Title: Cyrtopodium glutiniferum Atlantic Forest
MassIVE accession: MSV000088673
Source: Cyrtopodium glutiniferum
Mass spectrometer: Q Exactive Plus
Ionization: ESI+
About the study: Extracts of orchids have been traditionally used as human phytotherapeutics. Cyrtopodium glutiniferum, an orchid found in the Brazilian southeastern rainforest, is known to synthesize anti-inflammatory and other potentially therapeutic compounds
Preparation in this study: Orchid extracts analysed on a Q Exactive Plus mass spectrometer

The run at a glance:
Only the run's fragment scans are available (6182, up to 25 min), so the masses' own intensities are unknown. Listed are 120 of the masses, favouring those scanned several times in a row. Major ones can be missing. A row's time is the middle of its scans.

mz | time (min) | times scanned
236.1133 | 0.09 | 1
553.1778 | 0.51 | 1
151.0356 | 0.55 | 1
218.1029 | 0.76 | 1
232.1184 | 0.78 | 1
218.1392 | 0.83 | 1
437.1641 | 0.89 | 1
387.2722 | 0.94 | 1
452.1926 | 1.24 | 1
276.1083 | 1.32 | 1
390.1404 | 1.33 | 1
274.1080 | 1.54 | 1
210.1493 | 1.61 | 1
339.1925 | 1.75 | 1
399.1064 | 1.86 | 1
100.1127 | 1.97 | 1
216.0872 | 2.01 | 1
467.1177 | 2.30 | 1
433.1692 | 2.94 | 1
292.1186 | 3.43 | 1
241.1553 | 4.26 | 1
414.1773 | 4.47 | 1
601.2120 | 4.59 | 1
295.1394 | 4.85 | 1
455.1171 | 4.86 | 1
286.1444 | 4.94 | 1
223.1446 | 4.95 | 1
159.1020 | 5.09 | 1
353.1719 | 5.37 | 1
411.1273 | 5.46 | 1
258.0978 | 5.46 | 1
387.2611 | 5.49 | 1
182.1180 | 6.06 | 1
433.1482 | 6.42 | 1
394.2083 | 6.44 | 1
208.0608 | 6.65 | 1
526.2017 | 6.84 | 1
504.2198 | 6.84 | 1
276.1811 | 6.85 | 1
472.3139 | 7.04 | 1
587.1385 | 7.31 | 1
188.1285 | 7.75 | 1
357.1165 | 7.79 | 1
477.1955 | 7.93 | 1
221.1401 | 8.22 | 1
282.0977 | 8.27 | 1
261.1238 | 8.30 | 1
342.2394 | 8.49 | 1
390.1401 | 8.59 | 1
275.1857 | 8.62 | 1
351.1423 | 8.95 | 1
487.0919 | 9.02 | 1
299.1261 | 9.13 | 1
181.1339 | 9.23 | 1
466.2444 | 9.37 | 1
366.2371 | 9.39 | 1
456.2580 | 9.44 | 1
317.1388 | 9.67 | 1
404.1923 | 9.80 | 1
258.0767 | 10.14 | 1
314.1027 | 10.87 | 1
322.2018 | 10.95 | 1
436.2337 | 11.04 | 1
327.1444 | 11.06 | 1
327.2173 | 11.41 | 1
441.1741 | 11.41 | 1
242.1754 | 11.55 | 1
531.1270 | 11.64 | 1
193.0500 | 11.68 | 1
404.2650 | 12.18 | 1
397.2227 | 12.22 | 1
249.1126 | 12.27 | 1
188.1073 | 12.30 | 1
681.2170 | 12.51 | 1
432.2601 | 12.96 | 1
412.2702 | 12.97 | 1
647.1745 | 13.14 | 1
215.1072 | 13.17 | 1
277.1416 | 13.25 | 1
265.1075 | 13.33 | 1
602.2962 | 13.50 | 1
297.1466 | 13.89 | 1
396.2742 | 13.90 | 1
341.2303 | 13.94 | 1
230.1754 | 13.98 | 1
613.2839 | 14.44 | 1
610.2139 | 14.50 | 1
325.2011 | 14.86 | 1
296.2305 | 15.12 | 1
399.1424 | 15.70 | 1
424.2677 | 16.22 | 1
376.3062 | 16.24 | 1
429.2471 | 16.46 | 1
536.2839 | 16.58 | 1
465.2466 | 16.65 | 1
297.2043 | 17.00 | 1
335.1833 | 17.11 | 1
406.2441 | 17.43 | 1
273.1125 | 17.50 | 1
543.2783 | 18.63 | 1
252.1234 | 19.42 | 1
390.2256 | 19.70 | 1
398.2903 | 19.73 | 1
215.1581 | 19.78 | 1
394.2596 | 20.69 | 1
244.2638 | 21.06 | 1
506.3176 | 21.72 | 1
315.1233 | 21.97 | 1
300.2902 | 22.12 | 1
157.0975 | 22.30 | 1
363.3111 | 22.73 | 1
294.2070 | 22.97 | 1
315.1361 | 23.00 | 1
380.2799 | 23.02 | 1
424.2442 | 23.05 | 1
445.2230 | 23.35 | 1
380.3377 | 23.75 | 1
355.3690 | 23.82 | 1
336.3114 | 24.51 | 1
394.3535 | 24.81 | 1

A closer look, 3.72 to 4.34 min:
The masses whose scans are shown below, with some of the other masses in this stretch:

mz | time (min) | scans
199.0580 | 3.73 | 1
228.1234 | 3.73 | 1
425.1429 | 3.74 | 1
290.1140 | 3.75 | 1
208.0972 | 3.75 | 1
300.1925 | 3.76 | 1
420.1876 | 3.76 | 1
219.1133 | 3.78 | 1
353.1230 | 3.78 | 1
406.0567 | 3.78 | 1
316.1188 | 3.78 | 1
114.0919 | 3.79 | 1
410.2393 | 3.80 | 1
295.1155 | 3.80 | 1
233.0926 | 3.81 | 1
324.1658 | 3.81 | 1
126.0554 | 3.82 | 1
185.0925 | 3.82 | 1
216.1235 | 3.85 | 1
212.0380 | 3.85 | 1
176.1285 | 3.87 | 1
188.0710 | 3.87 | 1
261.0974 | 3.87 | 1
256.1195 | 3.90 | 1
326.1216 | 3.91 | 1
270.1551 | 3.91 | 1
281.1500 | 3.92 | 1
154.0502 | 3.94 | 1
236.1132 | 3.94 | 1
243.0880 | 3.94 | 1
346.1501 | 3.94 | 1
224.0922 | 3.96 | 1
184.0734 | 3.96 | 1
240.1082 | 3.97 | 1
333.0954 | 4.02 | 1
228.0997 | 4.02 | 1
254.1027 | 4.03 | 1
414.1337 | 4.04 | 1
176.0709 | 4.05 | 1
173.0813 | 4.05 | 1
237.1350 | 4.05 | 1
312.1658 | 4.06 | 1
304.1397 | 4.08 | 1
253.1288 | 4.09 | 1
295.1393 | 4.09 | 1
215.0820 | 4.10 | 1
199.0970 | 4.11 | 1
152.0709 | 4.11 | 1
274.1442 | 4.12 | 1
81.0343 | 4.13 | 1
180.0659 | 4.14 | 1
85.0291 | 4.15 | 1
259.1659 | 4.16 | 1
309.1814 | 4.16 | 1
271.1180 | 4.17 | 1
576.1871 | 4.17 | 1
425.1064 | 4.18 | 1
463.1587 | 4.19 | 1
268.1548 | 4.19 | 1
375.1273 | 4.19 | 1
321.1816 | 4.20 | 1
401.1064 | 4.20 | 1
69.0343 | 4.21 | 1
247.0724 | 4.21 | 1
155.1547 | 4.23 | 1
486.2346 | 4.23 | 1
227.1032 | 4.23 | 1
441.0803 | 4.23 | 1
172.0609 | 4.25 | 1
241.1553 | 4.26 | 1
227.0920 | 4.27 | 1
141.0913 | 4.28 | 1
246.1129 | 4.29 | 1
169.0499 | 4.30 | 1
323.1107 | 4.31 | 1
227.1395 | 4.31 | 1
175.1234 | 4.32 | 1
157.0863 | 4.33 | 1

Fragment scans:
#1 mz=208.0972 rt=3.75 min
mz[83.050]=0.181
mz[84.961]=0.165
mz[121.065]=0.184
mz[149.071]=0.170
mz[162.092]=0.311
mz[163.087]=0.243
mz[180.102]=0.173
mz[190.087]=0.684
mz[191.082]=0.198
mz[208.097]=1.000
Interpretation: Ion formula C11H14NO3+; adduct and structure open.
Peak assignments: 83.050 C5H7O+ loss of C6H7NO2; 121.065 C8H9O+ loss of C3H5NO2; 162.092 C10H12NO+ loss of CH2O2; 180.102 C10H14NO2+ loss of CO; 190.087 C11H12NO2+ loss of H2O; 208.097 C11H14NO3+ precursor

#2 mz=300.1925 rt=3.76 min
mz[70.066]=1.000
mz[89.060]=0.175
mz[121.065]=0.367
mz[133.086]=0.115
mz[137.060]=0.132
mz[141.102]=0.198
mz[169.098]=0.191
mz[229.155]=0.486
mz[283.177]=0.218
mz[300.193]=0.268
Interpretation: [M+H]+ of C14H25N3O4; a weak lead is Ala-Pro-Ile, CCC(C)C(NC(=O)C1CCCN1C(=O)C(C)N)C(=O)O or something close to it.
Chance of each structure for C14H25N3O4 [M+H]+: Ala-Pro-Ile, CCC(C)C(NC(=O)C1CCCN1C(=O)C(C)N)C(=O)O 0.28; Ala-Pro-Leu, CC(C)CC(NC(=O)C1CCCN1C(=O)C(C)N)C(=O)O 0.12; not listed 0.60
Peak assignments: 70.066 C4H8N+; 121.065 C8H9O+ loss of C6H17N3O3; 137.060 C8H9O2+ loss of C6H17N3O2; 141.102 C7H13N2O+ loss of C7H13NO3; 169.098 C8H13N2O2+ loss of C6H13NO2; 229.155 C11H21N2O3+ loss of C3H5NO; 300.193 C14H26N3O4+ precursor

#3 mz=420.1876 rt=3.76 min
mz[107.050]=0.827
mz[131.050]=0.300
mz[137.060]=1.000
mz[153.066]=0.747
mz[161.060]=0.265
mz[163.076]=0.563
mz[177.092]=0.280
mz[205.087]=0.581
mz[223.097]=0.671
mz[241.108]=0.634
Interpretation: Ion formula C18H30NO10+; adduct and structure open.
Peak assignments: 107.050 C7H7O+; 131.050 C9H7O+; 137.060 C8H9O2+; 161.060 C10H9O2+; 163.076 C10H11O2+; 177.092 C11H13O2+; 205.087 C12H13O3+; 241.108 C12H17O5+ loss of C6H13NO5

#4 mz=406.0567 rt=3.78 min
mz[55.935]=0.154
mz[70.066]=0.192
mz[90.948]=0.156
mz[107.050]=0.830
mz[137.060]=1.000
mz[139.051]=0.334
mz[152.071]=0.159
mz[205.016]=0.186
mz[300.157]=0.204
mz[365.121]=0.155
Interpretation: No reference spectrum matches. No confident formula. Fragments with one fitting formula: 152.071 C8H10NO2+, 139.051 C6H7N2O2+, 107.050 C7H7O+, 70.066 C4H8N+.

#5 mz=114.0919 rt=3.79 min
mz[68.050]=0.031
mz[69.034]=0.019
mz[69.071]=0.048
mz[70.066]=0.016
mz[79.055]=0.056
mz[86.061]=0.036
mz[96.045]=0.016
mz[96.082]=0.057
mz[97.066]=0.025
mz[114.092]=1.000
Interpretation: Ion formula C6H12NO+; adduct and structure open.
Peak assignments: 68.050 C4H6N+ loss of C2H6O; 69.034 C4H5O+ loss of C2H7N; 69.071 C5H9+ loss of CH3NO; 70.066 C4H8N+ loss of C2H4O; 79.055 C6H7+ loss of H2O + NH3; 86.061 C4H8NO+ loss of C2H4; 96.082 C6H10N+ loss of H2O; 97.066 C6H9O+ loss of NH3; 114.092 C6H12NO+ precursor

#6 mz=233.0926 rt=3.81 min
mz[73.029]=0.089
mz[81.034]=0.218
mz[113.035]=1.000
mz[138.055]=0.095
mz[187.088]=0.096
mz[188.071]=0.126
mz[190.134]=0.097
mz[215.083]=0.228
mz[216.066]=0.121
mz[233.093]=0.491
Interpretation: Likely formula C12H12N2O3 ([M+H]+, ion C12H13N2O3+).
Peak assignments: 73.029 C3H5O2+ loss of C9H8N2O; 81.034 C5H5O+ loss of C7H8N2O2; 113.035 C4H5N2O2+ loss of C8H8O; 138.055 C7H8NO2+ loss of C5H5NO; 187.088 C11H11N2O+ loss of CH2O2; 188.071 C11H10NO2+ loss of CH3NO; 215.083 C12H11N2O2+ loss of H2O; 216.066 C12H10NO3+ loss of NH3; 233.093 C12H13N2O3+ precursor

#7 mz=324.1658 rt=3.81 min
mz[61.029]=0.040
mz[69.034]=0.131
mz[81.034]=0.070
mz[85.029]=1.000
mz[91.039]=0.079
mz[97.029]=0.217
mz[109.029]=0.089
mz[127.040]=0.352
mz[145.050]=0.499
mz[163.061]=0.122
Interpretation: Likely formula C13H22O8 ([M+NH4]+, ion C13H26NO8+).
Peak assignments: 61.029 C2H5O2+; 69.034 C4H5O+; 81.034 C5H5O+; 85.029 C4H5O2+; 91.039 C3H7O3+; 97.029 C5H5O2+; 109.029 C6H5O2+; 127.040 C6H7O3+; 145.050 C6H9O4+ loss of C7H17NO4; 163.061 C6H11O5+ loss of C7H15NO3

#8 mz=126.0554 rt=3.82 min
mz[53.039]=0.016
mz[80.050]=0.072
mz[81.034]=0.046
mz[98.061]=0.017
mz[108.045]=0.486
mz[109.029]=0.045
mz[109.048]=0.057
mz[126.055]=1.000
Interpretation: Ion formula C6H8NO2+; adduct and structure open.
Peak assignments: 80.050 C5H6N+ loss of CH2O2; 81.034 C5H5O+ loss of CH3NO; 108.045 C6H6NO+ loss of H2O; 109.029 C6H5O2+ loss of NH3; 126.055 C6H8NO2+ precursor

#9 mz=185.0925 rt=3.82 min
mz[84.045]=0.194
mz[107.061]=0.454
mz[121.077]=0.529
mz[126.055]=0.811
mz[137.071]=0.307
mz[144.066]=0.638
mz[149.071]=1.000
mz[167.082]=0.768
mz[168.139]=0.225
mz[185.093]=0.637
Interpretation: Ion formula C8H13N2O3+; adduct and structure open.
Peak assignments: 84.045 C4H6NO+ loss of C4H7NO2; 107.061 C6H7N2+ loss of C2H6O3; 121.077 C7H9N2+ loss of CH2O2 + H2O; 126.055 C6H8NO2+ loss of C2H5NO; 137.071 C7H9N2O+ loss of CH4O2; 144.066 C6H10NO3+ loss of C2H3N; 149.071 C8H9N2O+ loss of 2 H2O; 167.082 C8H11N2O2+ loss of H2O; 185.093 C8H13N2O3+ precursor

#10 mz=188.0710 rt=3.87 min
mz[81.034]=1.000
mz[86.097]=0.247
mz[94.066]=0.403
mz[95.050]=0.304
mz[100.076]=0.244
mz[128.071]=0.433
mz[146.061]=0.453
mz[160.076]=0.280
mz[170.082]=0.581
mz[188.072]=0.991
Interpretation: Ion formula C11H10NO2+; adduct and structure open.

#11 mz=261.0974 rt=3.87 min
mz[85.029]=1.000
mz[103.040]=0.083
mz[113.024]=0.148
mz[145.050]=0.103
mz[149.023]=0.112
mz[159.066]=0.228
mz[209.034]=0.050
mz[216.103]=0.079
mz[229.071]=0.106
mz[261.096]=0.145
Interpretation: Ion formula C11H17O7+; adduct and structure open.
Peak assignments: 85.029 C4H5O2+ loss of C7H12O5; 103.040 C4H7O3+ loss of C7H10O4; 113.024 C5H5O3+ loss of C6H12O4; 145.050 C6H9O4+ loss of C5H8O3; 149.023 C8H5O3+; 159.066 C7H11O4+ loss of C4H6O3; 229.071 C10H13O6+ loss of CH4O; 261.096 C11H17O7+ precursor

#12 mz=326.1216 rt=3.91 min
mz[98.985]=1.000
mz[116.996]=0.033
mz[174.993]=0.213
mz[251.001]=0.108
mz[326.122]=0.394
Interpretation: Ion formula C13H21NNaO7+; adduct and structure open. Another ion of the same compound would help confirm this.

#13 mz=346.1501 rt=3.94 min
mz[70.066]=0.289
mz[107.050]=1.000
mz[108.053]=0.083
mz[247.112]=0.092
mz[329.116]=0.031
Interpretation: Ion formula C15H24NO8+; adduct and structure open.
Peak assignments: 107.050 C7H7O+

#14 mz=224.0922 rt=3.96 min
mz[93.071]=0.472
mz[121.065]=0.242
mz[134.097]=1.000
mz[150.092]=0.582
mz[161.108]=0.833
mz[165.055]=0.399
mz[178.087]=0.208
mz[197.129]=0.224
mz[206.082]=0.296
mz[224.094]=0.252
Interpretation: Ion formula C11H14NO4+; adduct and structure open.
Peak assignments: 93.071 C7H9+ loss of C4H5NO4; 121.065 C8H9O+ loss of C3H5NO3; 134.097 C9H12N+ loss of C2H2O4; 150.092 C9H12NO+ loss of C2H2O3; 165.055 C9H9O3+ loss of C2H5NO; 178.087 C10H12NO2+ loss of CH2O2; 206.082 C11H12NO3+ loss of H2O; 224.094 C11H14NO4+ precursor

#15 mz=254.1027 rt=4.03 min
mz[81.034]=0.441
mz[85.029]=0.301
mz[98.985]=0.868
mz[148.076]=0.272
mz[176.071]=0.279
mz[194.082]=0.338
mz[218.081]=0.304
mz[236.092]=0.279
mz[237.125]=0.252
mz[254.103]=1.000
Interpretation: Ion formula C12H16NO5+; adduct and structure open.
Peak assignments: 81.034 C5H5O+ loss of C7H11NO4; 85.029 C4H5O2+ loss of C8H11NO3; 148.076 C9H10NO+ loss of C3H6O4; 176.071 C10H10NO2+ loss of C2H6O3; 194.082 C10H12NO3+ loss of C2H4O2; 236.092 C12H14NO4+ loss of H2O; 254.103 C12H16NO5+ precursor

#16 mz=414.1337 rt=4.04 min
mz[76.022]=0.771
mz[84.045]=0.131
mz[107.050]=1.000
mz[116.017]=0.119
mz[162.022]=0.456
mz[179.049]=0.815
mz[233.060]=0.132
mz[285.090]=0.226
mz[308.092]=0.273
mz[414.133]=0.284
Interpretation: Putatively S-(4-Hydroxybenzyl)glutathione (C17H23N3O7S, [M+H]+): NC(CCC(=O)NC(CSCc1ccc(O)cc1)C(=O)NCC(=O)O)C(=O)O The isomer C=CC=CC=CC(=O)NC(CCC(=O)NC(CS)C(=O)NCC(=O)O)C(=O)O fits about as well.
Peak assignments: 76.022 C2H6NS+; 84.045 C4H6NO+; 107.050 C7H7O+; 116.017 C4H6NOS+; 162.022 C5H8NO3S+; 179.049 C5H11N2O3S+; 308.092 C10H18N3O6S+ loss of C7H6O; 414.133 C17H24N3O7S+ precursor

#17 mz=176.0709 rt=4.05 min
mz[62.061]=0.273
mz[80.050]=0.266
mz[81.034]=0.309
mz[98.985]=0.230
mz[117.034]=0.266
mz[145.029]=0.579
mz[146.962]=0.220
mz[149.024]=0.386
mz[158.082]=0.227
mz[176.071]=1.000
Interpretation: Ion formula C10H10NO2+; adduct and structure open.
Peak assignments: 80.050 C5H6N+ loss of C5H4O2; 81.034 C5H5O+ loss of C5H5NO; 117.034 C8H5O+ loss of C2H5NO; 145.029 C9H5O2+ loss of CH5N; 176.071 C10H10NO2+ precursor

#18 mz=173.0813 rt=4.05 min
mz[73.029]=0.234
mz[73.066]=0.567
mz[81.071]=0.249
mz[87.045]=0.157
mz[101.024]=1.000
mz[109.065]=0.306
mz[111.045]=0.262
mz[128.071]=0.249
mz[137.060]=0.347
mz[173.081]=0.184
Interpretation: Ion formula C8H13O4+; adduct and structure open.
Peak assignments: 73.029 C3H5O2+ loss of C5H8O2; 73.066 C4H9O+ loss of C4H4O3; 81.071 C6H9+ loss of C2H4O4; 87.045 C4H7O2+ loss of C4H6O2; 101.024 C4H5O3+ loss of C4H8O; 109.065 C7H9O+ loss of CH2O2 + H2O; 111.045 C6H7O2+ loss of C2H6O2; 137.060 C8H9O2+ loss of 2 H2O; 173.081 C8H13O4+ precursor

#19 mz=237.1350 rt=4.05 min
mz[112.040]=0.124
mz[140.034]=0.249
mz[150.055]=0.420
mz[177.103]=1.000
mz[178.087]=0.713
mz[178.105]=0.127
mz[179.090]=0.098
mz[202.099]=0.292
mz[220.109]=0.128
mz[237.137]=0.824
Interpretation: Ion formula C11H17N4O2+; adduct and structure open.
Peak assignments: 112.040 C5H6NO2+ loss of C6H11N3; 140.034 C4H4N4O2+•; 150.055 C8H8NO2+ loss of C3H9N3; 177.103 C10H13N2O+ loss of CH4N2O; 178.087 C10H12NO2+ loss of CH5N3; 202.099 C11H12N3O+ loss of H2O + NH3; 220.109 C11H14N3O2+ loss of NH3; 237.137 C11H17N4O2+ precursor

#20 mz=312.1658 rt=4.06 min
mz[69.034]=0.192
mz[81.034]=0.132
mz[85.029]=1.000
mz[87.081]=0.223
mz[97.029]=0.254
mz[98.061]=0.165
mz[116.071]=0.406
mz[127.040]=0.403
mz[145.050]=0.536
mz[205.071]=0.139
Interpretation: Ion formula C12H26NO8+; adduct and structure open.
Peak assignments: 69.034 C4H5O+; 81.034 C5H5O+; 85.029 C4H5O2+; 87.081 C5H11O+; 97.029 C5H5O2+; 127.040 C6H7O3+; 145.050 C6H9O4+

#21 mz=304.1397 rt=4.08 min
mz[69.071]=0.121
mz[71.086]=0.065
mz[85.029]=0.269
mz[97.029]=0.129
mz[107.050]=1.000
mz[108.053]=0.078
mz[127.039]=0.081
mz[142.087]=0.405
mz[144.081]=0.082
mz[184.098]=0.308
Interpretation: Ion formula C13H22NO7+; adduct and structure open.
Peak assignments: 69.071 C5H9+; 71.086 C5H11+; 85.029 C4H5O2+; 97.029 C5H5O2+; 107.050 C7H7O+ loss of C6H15NO6; 127.039 C6H7O3+ loss of C7H15NO4; 142.087 C7H12NO2+ loss of C6H10O5; 144.081 C10H10N+; 184.098 C9H14NO3+ loss of C4H8O4

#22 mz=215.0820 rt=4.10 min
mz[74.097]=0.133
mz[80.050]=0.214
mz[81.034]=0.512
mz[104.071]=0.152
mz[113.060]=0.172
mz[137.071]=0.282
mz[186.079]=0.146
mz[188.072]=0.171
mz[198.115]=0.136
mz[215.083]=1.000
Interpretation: Ion formula C12H11N2O2+; adduct and structure open.
Peak assignments: 80.050 C5H6N+ loss of C7H5NO2; 81.034 C5H5O+ loss of C7H6N2O; 186.079 C11H10N2O+•; 188.072 C11H10NO2+ loss of HCN; 215.083 C12H11N2O2+ precursor

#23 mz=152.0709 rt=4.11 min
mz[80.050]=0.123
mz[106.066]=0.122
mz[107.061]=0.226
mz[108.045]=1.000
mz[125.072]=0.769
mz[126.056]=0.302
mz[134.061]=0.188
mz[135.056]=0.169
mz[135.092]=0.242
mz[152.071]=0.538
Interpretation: Ion formula C8H10NO2+; adduct and structure open.
Peak assignments: 80.050 C5H6N+ loss of C3H4O2; 106.066 C7H8N+ loss of CH2O2; 108.045 C6H6NO+ loss of C2H4O; 126.056 C6H8NO2+ loss of C2H2; 134.061 C8H8NO+ loss of H2O; 152.071 C8H10NO2+ precursor

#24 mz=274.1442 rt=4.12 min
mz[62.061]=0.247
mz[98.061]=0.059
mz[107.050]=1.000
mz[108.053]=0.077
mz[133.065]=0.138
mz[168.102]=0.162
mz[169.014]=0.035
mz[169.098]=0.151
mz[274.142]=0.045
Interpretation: Likely formula C16H19NO3 ([M+H]+, ion C16H20NO3+).
Chance of each structure for C16H19NO3 [M+H]+: OCCN(Cc1ccccc1O)Cc1ccccc1O 0.32; not listed 0.68
Peak assignments: 62.061 C2H8NO+; 98.061 C5H8NO+ loss of C11H12O2; 107.050 C7H7O+ loss of C9H13NO2; 133.065 C9H9O+ loss of C7H11NO2; 168.102 C9H14NO2+ loss of C7H6O

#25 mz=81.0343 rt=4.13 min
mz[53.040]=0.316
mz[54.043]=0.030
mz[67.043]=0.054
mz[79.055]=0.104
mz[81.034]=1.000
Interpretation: Best ion formula, uncertain: C5H5O+.
Peak assignments: 53.040 C4H5+ loss of CO; 81.034 C5H5O+ precursor

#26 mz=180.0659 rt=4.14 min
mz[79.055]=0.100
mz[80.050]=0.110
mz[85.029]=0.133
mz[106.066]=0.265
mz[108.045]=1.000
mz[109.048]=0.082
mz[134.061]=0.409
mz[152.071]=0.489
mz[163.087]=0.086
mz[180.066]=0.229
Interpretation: Ion formula C9H10NO3+; adduct and structure open. This scan alone may not settle the call.
Peak assignments: 79.055 C6H7+ loss of C3H3NO3; 80.050 C5H6N+ loss of C4H4O3; 85.029 C4H5O2+ loss of C5H5NO; 106.066 C7H8N+ loss of C2H2O3; 108.045 C6H6NO+ loss of C3H4O2; 134.061 C8H8NO+ loss of CH2O2; 152.071 C8H10NO2+ loss of CO; 180.066 C9H10NO3+ precursor

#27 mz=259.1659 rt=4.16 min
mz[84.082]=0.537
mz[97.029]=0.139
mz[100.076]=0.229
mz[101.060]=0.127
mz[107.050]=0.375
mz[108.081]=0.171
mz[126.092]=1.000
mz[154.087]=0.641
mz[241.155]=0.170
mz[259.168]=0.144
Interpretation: Likely formula C12H22N2O4 ([M+H]+, ion C12H23N2O4+).
Peak assignments: 84.082 C5H10N+ loss of C7H13NO4; 97.029 C5H5O2+ loss of C7H18N2O2; 100.076 C5H10NO+ loss of C7H13NO3; 101.060 C5H9O2+ loss of C7H14N2O2; 107.050 C7H7O+; 108.081 C7H10N+ loss of C5H13NO4; 126.092 C7H12NO+ loss of C5H11NO3; 154.087 C8H12NO2+ loss of C4H11NO2; 259.168 C12H23N2O4+ precursor

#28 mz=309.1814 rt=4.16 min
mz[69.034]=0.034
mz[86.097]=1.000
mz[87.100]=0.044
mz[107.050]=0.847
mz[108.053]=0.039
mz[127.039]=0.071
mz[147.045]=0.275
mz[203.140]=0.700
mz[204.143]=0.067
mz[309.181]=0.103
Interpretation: Likely formula C16H24N2O4 ([M+H]+, ion C16H25N2O4+).
Peak assignments: 86.097 C5H12N+; 107.050 C7H7O+; 127.039 C6H7O3+ loss of C10H18N2O; 147.045 C9H7O2+ loss of C7H18N2O2; 203.140 C9H19N2O3+ loss of C7H6O; 309.181 C16H25N2O4+ precursor

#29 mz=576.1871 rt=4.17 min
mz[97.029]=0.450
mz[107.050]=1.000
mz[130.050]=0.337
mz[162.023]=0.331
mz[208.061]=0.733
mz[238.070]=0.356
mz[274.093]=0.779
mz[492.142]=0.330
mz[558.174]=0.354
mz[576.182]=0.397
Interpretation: Likely formula C23H33N3O12S ([M+H]+, ion C23H34N3O12S+).
Peak assignments: 97.029 C5H5O2+; 107.050 C7H7O+; 130.050 C5H8NO3+; 162.023 C5H8NO3S+; 208.061 C10H10NO4+; 238.070 C15H12NS+; 274.093 C11H16NO7+; 492.142 C19H28N2O11S+•; 576.182 C23H34N3O12S+ precursor

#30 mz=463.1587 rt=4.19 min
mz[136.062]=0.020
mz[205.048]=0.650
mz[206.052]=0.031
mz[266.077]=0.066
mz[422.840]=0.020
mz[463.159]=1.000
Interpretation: Likely formula C21H28O10 ([M+Na]+, ion C21H28NaO10+).
Chance of each structure for C21H28O10 [M+Na]+: COc1cc(C(O)C(CO)Oc2c(OC)cc(C(O)C(O)CO)cc2OC)ccc1O 0.56; not listed 0.44
Peak assignments: 205.048 C9H10NaO4+; 266.077 C11H15NaO6+•; 463.159 C21H28NaO10+ precursor

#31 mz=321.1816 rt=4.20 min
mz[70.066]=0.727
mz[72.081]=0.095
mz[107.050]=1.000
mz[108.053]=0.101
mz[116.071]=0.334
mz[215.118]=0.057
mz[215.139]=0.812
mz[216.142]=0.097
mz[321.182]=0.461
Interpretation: Ion formula C17H25N2O4+; adduct and structure open. Likely class: Carboxylic acids and derivatives.
Peak assignments: 70.066 C4H8N+; 72.081 C4H10N+; 107.050 C7H7O+; 116.071 C5H10NO2+; 215.139 C10H19N2O3+ loss of C7H6O; 321.182 C17H25N2O4+ precursor

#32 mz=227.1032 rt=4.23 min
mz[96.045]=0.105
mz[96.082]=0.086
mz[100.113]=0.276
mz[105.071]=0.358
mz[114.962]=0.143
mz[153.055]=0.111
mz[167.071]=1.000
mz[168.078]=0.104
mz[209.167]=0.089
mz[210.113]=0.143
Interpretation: Likely formula C10H14N2O4 ([M+H]+, ion C10H15N2O4+).
Chance of each structure for C10H14N2O4 [M+H]+: Carbidopa, CC(Cc1ccc(O)c(O)c1)(NN)C(=O)O 0.44; Proxibarbal, C=CCC1(CC(C)O)C(=O)NC(=O)NC1=O 0.08; 5-amino-2-(furan-2-ylmethylamino)-5-oxopentanoic acid, NC(=O)CCC(NCc1ccco1)C(=O)O 0.03; not listed 0.45
Peak assignments: 96.045 C5H6NO+ loss of C5H9NO3; 96.082 C6H10N+ loss of C4H5NO4; 105.071 C8H9+ loss of C2H6N2O4; 153.055 C8H9O3+ loss of C2H6N2O; 167.071 C9H11O3+ loss of CH4N2O

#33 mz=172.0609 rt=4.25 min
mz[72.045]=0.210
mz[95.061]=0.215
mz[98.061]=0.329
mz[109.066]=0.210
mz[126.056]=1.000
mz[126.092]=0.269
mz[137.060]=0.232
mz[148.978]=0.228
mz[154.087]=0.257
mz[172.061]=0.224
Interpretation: Ion formula C7H10NO4+; adduct and structure open.
Peak assignments: 72.045 C3H6NO+ loss of C4H4O3; 98.061 C5H8NO+ loss of C2H2O3; 126.056 C6H8NO2+ loss of CH2O2; 172.061 C7H10NO4+ precursor

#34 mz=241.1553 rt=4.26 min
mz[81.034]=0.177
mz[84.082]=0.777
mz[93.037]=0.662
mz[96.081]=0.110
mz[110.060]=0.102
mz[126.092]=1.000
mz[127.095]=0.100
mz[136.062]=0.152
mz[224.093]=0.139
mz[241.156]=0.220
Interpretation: Ion formula C12H21N2O3+; adduct and structure open.
Peak assignments: 81.034 C5H5O+ loss of C7H16N2O2; 84.082 C5H10N+ loss of C7H11NO3; 96.081 C6H10N+ loss of C6H11NO3; 110.060 C6H8NO+ loss of C6H13NO2; 126.092 C7H12NO+ loss of C5H9NO2; 241.156 C12H21N2O3+ precursor

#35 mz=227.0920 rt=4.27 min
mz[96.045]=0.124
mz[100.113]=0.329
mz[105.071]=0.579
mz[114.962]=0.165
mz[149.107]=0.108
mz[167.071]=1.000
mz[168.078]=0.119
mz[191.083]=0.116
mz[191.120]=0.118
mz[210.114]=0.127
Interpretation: Ion formula C11H15O5+; adduct and structure open.
Chance of each structure for C11H14O5 [M+H]+: COC(=O)C1CC(CO)=CC2COC(=O)C21 0.06; C=C1C2OC(OC)C3C1C1OC1C3(CO)O2 0.04; not listed 0.90
Peak assignments: 105.071 C8H9+ loss of C3H6O5; 167.071 C9H11O3+ loss of C2H4O2; 168.078 C9H12O3+•

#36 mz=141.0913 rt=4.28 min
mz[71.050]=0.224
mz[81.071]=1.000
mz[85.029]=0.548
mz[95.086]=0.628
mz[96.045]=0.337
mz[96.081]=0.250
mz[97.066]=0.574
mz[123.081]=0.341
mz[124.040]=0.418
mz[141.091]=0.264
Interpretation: Ion formula C8H13O2+; adduct and structure open.
Peak assignments: 71.050 C4H7O+ loss of C4H6O; 81.071 C6H9+ loss of C2H4O2; 85.029 C4H5O2+ loss of C4H8; 95.086 C7H11+ loss of CH2O2; 97.066 C6H9O+ loss of C2H4O; 123.081 C8H11O+ loss of H2O; 141.091 C8H13O2+ precursor

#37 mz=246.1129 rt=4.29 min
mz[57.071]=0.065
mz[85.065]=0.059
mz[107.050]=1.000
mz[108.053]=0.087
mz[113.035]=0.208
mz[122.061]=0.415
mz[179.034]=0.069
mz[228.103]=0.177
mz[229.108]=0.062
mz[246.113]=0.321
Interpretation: Ion formula C14H16NO3+; adduct and structure open.
Peak assignments: 57.071 C4H9+ loss of C10H7NO3; 85.065 C5H9O+ loss of C9H7NO2; 107.050 C7H7O+ loss of C7H9NO2; 122.061 C7H8NO+ loss of C7H8O2; 228.103 C14H14NO2+ loss of H2O; 246.113 C14H16NO3+ precursor

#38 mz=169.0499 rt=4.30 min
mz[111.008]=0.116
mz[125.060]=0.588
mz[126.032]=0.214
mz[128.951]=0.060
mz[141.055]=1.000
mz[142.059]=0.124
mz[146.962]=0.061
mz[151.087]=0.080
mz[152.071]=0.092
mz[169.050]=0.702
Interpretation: Likely formula C8H8O4 ([M+H]+, ion C8H9O4+).
Chance of each structure for C8H8O4 [M+H]+: 2,6-Dimethoxyquinone, COC1=CC(=O)C=C(OC)C1=O 0.25; 3-methoxy-6-methylcyclohex-5-ene-1,2,4-trione, COC1C(=O)C=C(C)C(=O)C1=O 0.13; 3,5-dimethyl-4-oxopyran-2-carboxylic acid, Cc1coc(C(=O)O)c(C)c1=O 0.06; not listed 0.56
Peak assignments: 111.008 C5H3O3+ loss of C3H6O; 125.060 C7H9O2+ loss of CO2; 126.032 C6H6O3+•; 141.055 C7H9O3+ loss of CO; 169.050 C8H9O4+ precursor

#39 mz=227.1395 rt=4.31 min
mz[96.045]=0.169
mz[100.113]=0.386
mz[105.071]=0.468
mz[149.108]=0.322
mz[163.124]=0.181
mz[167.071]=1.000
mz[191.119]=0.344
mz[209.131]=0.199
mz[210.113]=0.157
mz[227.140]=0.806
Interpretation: Likely formula C11H18N2O3 ([M+H]+, ion C11H19N2O3+).
Peak assignments: 96.045 C5H6NO+ loss of C6H13NO2; 100.113 C6H14N+ loss of C5H5NO3; 105.071 C8H9+ loss of C3H10N2O3; 149.108 C9H13N2+ loss of C2H6O3; 163.124 C10H15N2+ loss of CH2O2 + H2O; 167.071 C9H11O3+ loss of C2H8N2; 191.119 C11H15N2O+ loss of 2 H2O; 209.131 C11H17N2O2+ loss of H2O; 210.113 C11H16NO3+ loss of NH3; 227.140 C11H19N2O3+ precursor

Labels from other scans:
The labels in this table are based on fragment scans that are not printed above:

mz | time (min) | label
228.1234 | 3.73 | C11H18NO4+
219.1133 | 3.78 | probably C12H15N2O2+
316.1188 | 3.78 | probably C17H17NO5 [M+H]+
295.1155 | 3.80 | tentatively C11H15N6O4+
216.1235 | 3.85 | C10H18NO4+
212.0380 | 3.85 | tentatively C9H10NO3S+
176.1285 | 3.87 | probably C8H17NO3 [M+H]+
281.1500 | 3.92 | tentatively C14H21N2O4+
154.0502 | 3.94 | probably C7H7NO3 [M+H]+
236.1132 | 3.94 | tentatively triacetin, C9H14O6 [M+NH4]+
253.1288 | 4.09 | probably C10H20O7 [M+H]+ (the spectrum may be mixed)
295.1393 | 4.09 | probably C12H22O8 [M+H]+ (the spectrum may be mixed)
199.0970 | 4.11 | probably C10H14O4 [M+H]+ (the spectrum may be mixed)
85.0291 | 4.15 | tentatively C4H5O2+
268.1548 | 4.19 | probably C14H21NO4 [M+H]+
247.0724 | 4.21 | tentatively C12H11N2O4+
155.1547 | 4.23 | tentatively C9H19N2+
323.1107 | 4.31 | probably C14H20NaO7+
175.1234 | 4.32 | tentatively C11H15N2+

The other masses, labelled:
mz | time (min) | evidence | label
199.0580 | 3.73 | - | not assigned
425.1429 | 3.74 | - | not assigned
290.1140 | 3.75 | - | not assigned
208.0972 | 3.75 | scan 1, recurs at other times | C11H14NO3+ (perhaps background, or a peak's tail)
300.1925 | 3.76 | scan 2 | tentatively Ala-Pro-Ile or an isomer, C14H25N3O4 [M+H]+
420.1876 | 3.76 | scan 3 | C18H30NO10+
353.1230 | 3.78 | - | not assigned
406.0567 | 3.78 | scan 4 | not assigned
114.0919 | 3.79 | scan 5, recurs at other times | C6H12NO+ (perhaps background, or a peak's tail)
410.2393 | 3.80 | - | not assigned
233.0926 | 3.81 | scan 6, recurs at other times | probably C12H12N2O3 [M+H]+ (perhaps background, or a peak's tail)
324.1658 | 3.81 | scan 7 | probably C13H22O8 [M+NH4]+
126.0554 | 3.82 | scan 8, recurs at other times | C6H8NO2+ (perhaps background, or a peak's tail)
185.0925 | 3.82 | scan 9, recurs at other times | C8H13N2O3+ (perhaps background, or a peak's tail)
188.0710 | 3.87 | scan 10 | probably C11H10NO2+
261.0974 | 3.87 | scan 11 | C11H17O7+
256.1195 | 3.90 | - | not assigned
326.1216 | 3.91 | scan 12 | probably C13H21NNaO7+
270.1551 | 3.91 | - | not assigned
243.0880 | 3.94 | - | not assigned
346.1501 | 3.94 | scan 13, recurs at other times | C15H24NO8+ (perhaps background, or a peak's tail)
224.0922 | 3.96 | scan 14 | C11H14NO4+
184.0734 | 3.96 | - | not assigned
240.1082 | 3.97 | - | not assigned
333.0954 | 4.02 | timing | probably [M+K]+ of the molecule that gives 295.1393 (C12H22O8)
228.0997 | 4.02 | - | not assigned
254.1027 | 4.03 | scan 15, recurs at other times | C12H16NO5+ (perhaps background, or a peak's tail)
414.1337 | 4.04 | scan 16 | putatively S-(4-Hydroxybenzyl)glutathione or an isomer, C17H23N3O7S [M+H]+
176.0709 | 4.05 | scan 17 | C10H10NO2+
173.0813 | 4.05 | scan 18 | C8H13O4+
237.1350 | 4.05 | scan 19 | C11H17N4O2+
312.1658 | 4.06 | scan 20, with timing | probably [M+NH4]+ of the molecule that gives 295.1393 (C12H22O8)
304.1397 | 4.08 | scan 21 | C13H22NO7+
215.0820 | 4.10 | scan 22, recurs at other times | C12H11N2O2+ (perhaps background, or a peak's tail)
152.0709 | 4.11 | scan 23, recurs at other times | C8H10NO2+ (perhaps background, or a peak's tail)
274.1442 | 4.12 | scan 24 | probably C16H19NO3 [M+H]+
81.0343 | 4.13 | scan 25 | tentatively C5H5O+
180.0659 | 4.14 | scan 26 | probably C9H10NO3+
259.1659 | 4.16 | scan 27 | probably C12H22N2O4 [M+H]+
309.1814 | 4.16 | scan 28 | probably C16H24N2O4 [M+H]+
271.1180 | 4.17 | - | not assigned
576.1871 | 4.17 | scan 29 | probably C23H33N3O12S [M+H]+
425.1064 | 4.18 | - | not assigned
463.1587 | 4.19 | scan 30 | probably C21H28O10 [M+Na]+
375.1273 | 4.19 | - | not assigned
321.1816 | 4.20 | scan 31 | C17H25N2O4+
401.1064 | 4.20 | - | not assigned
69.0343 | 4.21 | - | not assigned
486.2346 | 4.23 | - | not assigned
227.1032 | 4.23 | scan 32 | probably C10H14N2O4 [M+H]+
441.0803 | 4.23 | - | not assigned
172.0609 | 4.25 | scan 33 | C7H10NO4+
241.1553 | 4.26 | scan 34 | C12H21N2O3+
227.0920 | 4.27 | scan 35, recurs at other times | C11H15O5+ (perhaps background, or a peak's tail)
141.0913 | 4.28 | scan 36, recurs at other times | C8H13O2+ (perhaps background, or a peak's tail)
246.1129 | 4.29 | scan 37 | C14H16NO3+
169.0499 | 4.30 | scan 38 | probably C8H8O4 [M+H]+
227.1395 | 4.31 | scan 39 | probably C11H18N2O3 [M+H]+
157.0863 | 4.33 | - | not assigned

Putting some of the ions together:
- At 4.09 min, 3 masses probably come from one molecule, C12H22O8: 295.1393 [M+H]+, 312.1658 [M+NH4]+ and 333.0954 [M+K]+.